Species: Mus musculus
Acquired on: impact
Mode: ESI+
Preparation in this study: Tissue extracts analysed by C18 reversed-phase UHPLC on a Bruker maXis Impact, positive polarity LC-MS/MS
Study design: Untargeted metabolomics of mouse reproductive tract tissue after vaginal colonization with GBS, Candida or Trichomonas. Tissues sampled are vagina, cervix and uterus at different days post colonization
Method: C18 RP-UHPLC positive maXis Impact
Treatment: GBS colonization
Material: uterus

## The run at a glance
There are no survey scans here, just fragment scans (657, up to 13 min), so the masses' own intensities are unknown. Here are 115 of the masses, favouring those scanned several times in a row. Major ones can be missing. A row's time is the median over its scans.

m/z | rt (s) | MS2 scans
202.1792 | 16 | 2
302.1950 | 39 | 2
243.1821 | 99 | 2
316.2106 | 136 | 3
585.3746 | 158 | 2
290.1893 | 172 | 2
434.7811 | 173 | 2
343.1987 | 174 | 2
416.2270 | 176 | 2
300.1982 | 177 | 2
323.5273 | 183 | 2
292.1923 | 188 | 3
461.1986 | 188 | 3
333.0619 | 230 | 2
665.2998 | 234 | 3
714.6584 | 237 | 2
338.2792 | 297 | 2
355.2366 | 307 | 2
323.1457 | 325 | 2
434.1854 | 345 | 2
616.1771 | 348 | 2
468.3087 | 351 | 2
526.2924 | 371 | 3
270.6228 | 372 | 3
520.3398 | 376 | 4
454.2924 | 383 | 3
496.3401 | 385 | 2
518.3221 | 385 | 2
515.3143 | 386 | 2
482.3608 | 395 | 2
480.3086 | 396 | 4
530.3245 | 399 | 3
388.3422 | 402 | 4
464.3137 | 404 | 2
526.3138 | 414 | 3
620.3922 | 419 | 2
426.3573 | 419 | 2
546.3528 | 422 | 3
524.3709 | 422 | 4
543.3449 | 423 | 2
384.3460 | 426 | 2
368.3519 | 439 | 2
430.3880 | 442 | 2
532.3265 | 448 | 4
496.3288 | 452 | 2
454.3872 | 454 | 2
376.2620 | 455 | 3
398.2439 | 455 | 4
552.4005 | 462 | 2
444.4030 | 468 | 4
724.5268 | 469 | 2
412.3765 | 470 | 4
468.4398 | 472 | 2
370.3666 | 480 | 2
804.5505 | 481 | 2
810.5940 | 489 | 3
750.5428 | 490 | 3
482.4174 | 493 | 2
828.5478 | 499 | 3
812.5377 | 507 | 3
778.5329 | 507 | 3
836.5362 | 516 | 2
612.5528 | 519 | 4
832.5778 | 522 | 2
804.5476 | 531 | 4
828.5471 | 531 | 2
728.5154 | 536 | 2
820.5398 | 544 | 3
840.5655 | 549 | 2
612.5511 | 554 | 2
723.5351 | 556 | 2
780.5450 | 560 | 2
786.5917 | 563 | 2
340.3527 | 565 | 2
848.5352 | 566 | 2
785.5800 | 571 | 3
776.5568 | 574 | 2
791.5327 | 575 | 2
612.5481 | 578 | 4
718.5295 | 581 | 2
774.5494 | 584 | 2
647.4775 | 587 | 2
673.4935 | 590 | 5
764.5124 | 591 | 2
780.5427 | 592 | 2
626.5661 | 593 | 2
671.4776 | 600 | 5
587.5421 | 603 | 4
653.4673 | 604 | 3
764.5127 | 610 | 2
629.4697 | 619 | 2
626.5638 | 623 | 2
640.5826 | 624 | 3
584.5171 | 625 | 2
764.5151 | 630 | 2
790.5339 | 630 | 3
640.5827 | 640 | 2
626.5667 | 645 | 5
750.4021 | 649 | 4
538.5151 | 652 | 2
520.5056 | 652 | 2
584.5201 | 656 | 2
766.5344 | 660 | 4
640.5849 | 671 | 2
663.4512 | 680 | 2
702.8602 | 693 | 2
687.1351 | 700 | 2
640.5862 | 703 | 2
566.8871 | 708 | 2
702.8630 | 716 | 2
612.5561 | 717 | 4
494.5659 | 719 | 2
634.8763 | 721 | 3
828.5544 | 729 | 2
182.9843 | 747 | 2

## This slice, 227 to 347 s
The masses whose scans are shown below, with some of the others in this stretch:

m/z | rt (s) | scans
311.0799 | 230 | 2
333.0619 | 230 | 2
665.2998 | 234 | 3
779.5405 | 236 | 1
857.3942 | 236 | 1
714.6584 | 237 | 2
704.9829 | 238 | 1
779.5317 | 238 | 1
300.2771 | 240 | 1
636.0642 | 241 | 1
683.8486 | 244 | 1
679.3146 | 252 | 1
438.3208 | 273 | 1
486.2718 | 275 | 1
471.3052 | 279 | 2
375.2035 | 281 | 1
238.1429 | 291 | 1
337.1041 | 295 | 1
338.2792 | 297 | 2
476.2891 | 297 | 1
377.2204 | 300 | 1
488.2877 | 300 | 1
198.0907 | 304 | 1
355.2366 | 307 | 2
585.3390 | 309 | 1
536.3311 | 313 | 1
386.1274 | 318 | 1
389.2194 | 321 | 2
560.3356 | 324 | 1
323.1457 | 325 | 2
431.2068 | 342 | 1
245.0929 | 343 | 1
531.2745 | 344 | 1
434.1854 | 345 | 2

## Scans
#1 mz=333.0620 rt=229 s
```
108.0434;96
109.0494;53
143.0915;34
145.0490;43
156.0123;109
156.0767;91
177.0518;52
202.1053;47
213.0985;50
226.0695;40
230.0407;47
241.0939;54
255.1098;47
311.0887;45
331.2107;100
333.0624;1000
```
Likely Sulfadimethoxine, COc1cc(NS(=O)(=O)c2ccc(N)cc2)nc(OC)n1 (C12H14N4O4S, [M+Na]+). (p = 0.79). Class: Benzene and substituted derivatives.
Structure candidates for C12H14N4O4S [M+Na]+, most likely first:
- Sulfadimethoxine, COc1cc(NS(=O)(=O)c2ccc(N)cc2)nc(OC)n1, p=0.79
- other, p=0.21
Fragment ions:
- 333.0624 C12H14N4NaO4S+ precursor
- 177.0518 C8H10NaO3+
- 156.0767 C6H10N3O2+ (*Nc1cc(OC)nc(OC)n1)
- 156.0123 C6H6NO2S+ (*S(=O)(=O)c1ccc(N)cc1)
- 108.0434 C6H6NO+

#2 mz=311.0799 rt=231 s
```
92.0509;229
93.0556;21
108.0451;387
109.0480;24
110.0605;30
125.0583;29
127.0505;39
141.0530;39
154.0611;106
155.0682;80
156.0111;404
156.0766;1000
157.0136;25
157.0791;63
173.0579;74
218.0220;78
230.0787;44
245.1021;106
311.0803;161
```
Appears at about the same time as scan 1, and together they fit one molecule, C12H14N4O4S, as [M+Na]+ there and [M+H]+ here. Likely Sulfadimethoxine, COc1cc(NS(=O)(=O)c2ccc(N)cc2)nc(OC)n1 (C12H14N4O4S, [M+H]+). (p = 0.79).
Structure candidates for C12H14N4O4S [M+H]+, most likely first:
- Sulfadimethoxine, COc1cc(NS(=O)(=O)c2ccc(N)cc2)nc(OC)n1, p=0.79
- sulphamoprine, COc1cc(OC)nc(NS(=O)(=O)c2ccc(N)cc2)n1, p=0.09
- Sulfadoxine, COc1ncnc(NS(=O)(=O)c2ccc(N)cc2)c1OC, p=0.05
- other, p=0.07
Fragment ions:
- 311.0803 C12H15N4O4S+ precursor
- 245.1021 C12H13N4O2+ (H2O2S lost)
- 218.0220 C6H8N3O4S+ (*S(=O)(=O)Nc1cc(OC)nc(OC)n1)
- 156.0766 C6H10N3O2+ (*Nc1cc(OC)nc(OC)n1)
- 156.0111 C6H6NO2S+ (*S(=O)(=O)c1ccc(N)cc1)
- 154.0611 C6H8N3O2+ (*Nc1cc(OC)nc(OC)n1)
- 108.0451 C6H6NO+

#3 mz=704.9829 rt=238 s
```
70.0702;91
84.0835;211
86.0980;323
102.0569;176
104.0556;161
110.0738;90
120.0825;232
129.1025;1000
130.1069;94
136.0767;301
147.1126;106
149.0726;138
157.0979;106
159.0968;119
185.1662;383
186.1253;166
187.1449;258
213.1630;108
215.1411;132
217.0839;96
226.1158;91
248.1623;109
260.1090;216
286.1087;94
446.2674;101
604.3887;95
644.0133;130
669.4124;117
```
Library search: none. Formula: undetermined. Low-mass fragments fit 136.0767 C8H10NO+.

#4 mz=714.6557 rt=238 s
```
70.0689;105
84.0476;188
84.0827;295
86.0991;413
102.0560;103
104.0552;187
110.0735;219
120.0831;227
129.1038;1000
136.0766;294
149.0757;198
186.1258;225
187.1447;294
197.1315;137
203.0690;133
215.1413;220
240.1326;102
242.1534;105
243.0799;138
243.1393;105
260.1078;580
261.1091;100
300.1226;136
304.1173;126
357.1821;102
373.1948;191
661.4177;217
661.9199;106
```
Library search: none. Formula: undetermined. Low-mass fragments fit 136.0766 C8H10NO+, 102.0560 C4H8NO2+.

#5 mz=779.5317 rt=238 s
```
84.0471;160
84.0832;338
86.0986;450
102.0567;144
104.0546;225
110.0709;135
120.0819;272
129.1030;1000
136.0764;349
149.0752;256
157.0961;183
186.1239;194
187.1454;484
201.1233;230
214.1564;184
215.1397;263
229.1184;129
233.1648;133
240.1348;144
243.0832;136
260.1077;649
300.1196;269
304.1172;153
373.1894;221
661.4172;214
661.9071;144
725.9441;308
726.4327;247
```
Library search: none. Formula: undetermined. Low-mass fragments fit 136.0764 C8H10NO+, 129.1030 C6H13N2O+, 120.0819 C8H10N+.

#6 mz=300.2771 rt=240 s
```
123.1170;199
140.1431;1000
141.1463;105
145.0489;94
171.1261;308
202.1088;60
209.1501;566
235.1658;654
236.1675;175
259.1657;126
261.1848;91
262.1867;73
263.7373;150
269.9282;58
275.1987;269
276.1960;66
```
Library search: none. Formula: undetermined.

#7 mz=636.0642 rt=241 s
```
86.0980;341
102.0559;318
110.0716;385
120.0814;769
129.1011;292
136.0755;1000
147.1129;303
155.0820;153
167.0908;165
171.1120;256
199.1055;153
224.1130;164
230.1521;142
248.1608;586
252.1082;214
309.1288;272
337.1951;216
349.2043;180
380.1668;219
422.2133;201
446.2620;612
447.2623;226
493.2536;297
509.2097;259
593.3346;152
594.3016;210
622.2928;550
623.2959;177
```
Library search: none. Formula: undetermined. Low-mass fragments fit 120.0814 C8H10N+, 102.0559 C4H8NO2+.

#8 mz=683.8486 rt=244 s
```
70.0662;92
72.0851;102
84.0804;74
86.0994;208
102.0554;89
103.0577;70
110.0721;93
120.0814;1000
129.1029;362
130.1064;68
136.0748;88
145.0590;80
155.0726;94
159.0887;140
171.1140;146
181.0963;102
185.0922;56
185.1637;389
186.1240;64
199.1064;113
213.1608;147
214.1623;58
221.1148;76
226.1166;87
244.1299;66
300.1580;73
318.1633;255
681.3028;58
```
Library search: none. Formula: undetermined. Low-mass fragments fit 129.1029 C6H13N2O+, 120.0814 C8H10N+, 102.0554 C4H8NO2+, 84.0804 C5H10N+, 70.0662 C4H8N+.

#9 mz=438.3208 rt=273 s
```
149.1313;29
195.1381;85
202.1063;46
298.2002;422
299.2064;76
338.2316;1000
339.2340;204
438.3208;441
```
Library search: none. Ranked ion formulas (unconfirmed): C25H44NO5+ 0.85. If C25H44NO5+: assigned ions: 338.2316 C19H32NO4+, 298.2002 C16H28NO4+, 202.1063 C9H16NO4+, 195.1381 C12H19O2+.

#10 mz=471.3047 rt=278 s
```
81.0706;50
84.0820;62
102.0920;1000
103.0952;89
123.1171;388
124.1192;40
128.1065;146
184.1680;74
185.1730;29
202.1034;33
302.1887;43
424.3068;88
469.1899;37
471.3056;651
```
Likely formula C24H42N2O7 ([M+H]+, ion C24H43N2O7+). (p = 0.79).
Fragment ions:
- 471.3056 C24H43N2O7+ precursor
- 184.1680 C11H22NO+
- 128.1065 C7H14NO+
- 123.1171 C9H15+
- 102.0920 C5H12NO+
- 84.0820 C5H10N+
- 81.0706 C6H9+

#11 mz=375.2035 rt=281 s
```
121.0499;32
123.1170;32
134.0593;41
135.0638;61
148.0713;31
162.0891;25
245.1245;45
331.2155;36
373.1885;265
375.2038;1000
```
Ion formula probably C24H27N2O2+. A better scan would help confirm this.

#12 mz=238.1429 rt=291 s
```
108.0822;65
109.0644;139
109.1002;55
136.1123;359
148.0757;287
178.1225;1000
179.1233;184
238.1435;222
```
Likely formula C13H19NO3 ([M+H]+, ion C13H20NO3+). (p = 0.85).
Fragment ions:
- 238.1435 C13H20NO3+ precursor
- 178.1225 C11H16NO+ (C2H4O2 lost)
- 148.0757 C9H10NO+ (C4H10O2 lost)
- 136.1123 C9H14N+
- 109.1002 C8H13+
- 109.0644 C7H9O+

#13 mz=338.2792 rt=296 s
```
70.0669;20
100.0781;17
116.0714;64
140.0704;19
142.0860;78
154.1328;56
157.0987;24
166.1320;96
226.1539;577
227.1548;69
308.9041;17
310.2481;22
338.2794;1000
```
Ion formula probably C19H36N3O2+. (p = 0.58).
Fragment ions:
- 338.2794 C19H36N3O2+ precursor
- 226.1539 C11H20N3O2+
- 154.1328 C8H16N3+
- 142.0860 C7H12NO2+
- 116.0714 C5H10NO2+

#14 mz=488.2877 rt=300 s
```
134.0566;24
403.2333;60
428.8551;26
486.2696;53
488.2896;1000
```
Ion formula probably C28H39N3NaO3+. A better scan would help confirm this. (p = 0.73).
Fragment ions:
- 488.2896 C28H39N3NaO3+ precursor
- 403.2333 C24H32N2NaO2+ (C4H7NO lost)

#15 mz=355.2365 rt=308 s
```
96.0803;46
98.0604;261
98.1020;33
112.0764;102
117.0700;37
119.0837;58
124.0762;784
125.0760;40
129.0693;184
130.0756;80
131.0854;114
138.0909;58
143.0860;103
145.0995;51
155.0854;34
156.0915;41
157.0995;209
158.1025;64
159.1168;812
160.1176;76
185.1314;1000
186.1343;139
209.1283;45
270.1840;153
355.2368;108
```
Ion formula probably C22H31N2O2+. (p = 0.77).
Fragment ions:
- 355.2368 C22H31N2O2+ precursor
- 270.1840 C18H24NO+ (C4H7NO lost)
- 209.1283 C11H17N2O2+
- 185.1314 C14H17+
- 159.1168 C12H15+
- 143.0860 C11H11+
- 138.0909 C8H12NO+
- 131.0854 C10H11+
- 129.0693 C10H9+
- 124.0762 C7H10NO+
- 112.0764 C6H10NO+
- 98.0604 C5H8NO+
- 96.0803 C6H10N+

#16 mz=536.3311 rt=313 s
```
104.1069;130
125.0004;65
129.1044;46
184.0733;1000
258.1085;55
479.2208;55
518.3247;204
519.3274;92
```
A weak lead: LPC 18:2;O, C26H50NO8P, [M+H]+. (p = 0.91).
Fragment ions:
- 518.3247 C26H49NO7P+ (H2O lost)
- 258.1085 C8H21NO6P+
- 125.0004 C2H6O4P+
- 104.1069 C5H14NO+

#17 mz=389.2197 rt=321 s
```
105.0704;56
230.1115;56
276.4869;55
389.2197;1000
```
Ion formula probably C23H30N2NaO2+. A better scan would help confirm this.

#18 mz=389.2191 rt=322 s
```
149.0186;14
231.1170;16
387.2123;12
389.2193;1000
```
Ion formula probably C21H25N8+. A better scan would help confirm this.

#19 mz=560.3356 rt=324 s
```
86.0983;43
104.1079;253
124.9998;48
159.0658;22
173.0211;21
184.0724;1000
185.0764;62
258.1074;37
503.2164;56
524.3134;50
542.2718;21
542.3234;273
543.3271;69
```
Likely formula C28H50NO8P ([M+H]+, ion C28H51NO8P+). (p = 0.99). Class: Glycerophospholipids.
Fragment ions:
- 542.3234 C28H49NO7P+ (H2O lost)
- 524.3134 C28H47NO6P+ (2 H2O lost)
- 124.9998 C2H6O4P+
- 104.1079 C5H14NO+

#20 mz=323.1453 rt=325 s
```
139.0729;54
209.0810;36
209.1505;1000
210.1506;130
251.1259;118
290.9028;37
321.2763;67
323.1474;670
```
Ion formula probably C15H24NaO6+. A better scan would help confirm this. (p = 0.82).
Fragment ions:
- 323.1474 C15H24NaO6+ precursor
- 209.1505 C11H22NaO2+
- 139.0729 C6H12NaO2+

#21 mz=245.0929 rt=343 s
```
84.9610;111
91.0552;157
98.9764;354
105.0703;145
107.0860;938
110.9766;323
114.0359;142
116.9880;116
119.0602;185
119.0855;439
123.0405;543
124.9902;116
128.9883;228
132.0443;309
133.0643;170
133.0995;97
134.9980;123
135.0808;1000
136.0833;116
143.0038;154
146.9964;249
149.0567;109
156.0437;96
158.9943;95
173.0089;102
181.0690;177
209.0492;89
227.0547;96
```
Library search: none. Formula: undetermined. Low-mass fragments fit 119.0855 C9H11+, 107.0860 C8H11+, 105.0703 C8H9+, 91.0552 C7H7+.

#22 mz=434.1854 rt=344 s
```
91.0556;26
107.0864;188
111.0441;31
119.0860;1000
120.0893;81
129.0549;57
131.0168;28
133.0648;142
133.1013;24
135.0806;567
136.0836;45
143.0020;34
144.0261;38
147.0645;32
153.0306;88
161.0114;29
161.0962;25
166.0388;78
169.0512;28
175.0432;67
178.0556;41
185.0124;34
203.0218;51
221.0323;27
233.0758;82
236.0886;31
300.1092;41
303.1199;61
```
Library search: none. Formula: undetermined. Low-mass fragments fit 119.0860 C9H11+, 107.0864 C8H11+.

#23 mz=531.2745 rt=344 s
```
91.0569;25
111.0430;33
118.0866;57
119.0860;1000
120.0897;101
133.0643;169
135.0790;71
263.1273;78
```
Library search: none. Formula: undetermined. Low-mass fragments fit 119.0860 C9H11+, 118.0866 C5H12NO2+.

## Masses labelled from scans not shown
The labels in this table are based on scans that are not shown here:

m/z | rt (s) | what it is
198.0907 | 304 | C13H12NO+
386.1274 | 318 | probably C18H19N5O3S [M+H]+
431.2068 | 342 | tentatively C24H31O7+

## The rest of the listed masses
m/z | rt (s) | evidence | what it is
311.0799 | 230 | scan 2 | likely Sulfadimethoxine, C12H14N4O4S [M+H]+, often an added standard
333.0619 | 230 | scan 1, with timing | probably [M+Na]+ of the molecule that gives 311.0799 (likely Sulfadimethoxine), often an added standard
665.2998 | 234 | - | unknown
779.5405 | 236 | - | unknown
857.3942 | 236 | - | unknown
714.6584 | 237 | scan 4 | unknown
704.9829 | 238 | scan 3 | unknown
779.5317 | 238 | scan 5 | unknown
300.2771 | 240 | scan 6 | unknown
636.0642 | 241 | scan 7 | unknown
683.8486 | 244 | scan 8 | unknown
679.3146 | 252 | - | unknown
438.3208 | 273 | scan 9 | unknown
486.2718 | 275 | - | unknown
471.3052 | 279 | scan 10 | probably C24H42N2O7 [M+H]+
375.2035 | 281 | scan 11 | tentatively C24H27N2O2+
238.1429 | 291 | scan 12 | probably C13H19NO3 [M+H]+
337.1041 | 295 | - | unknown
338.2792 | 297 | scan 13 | tentatively C19H36N3O2+
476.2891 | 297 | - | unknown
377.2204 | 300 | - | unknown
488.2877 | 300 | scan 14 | tentatively C28H39N3NaO3+
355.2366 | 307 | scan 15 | tentatively C22H31N2O2+
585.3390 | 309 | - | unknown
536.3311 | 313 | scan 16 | tentatively LPC 18:2;O, C26H50NO8P [M+H]+
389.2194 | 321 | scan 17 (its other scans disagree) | tentatively C23H30N2NaO2+
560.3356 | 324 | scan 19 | probably C28H50NO8P [M+H]+
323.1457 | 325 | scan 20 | tentatively C15H24NaO6+
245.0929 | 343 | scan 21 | unknown
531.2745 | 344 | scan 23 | unknown
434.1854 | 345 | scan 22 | unknown

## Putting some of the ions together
- At 230 s, 2 masses probably come from one molecule, likely Sulfadimethoxine (C12H14N4O4S), often an added standard: 311.0799 [M+H]+ and 333.0619 [M+Na]+.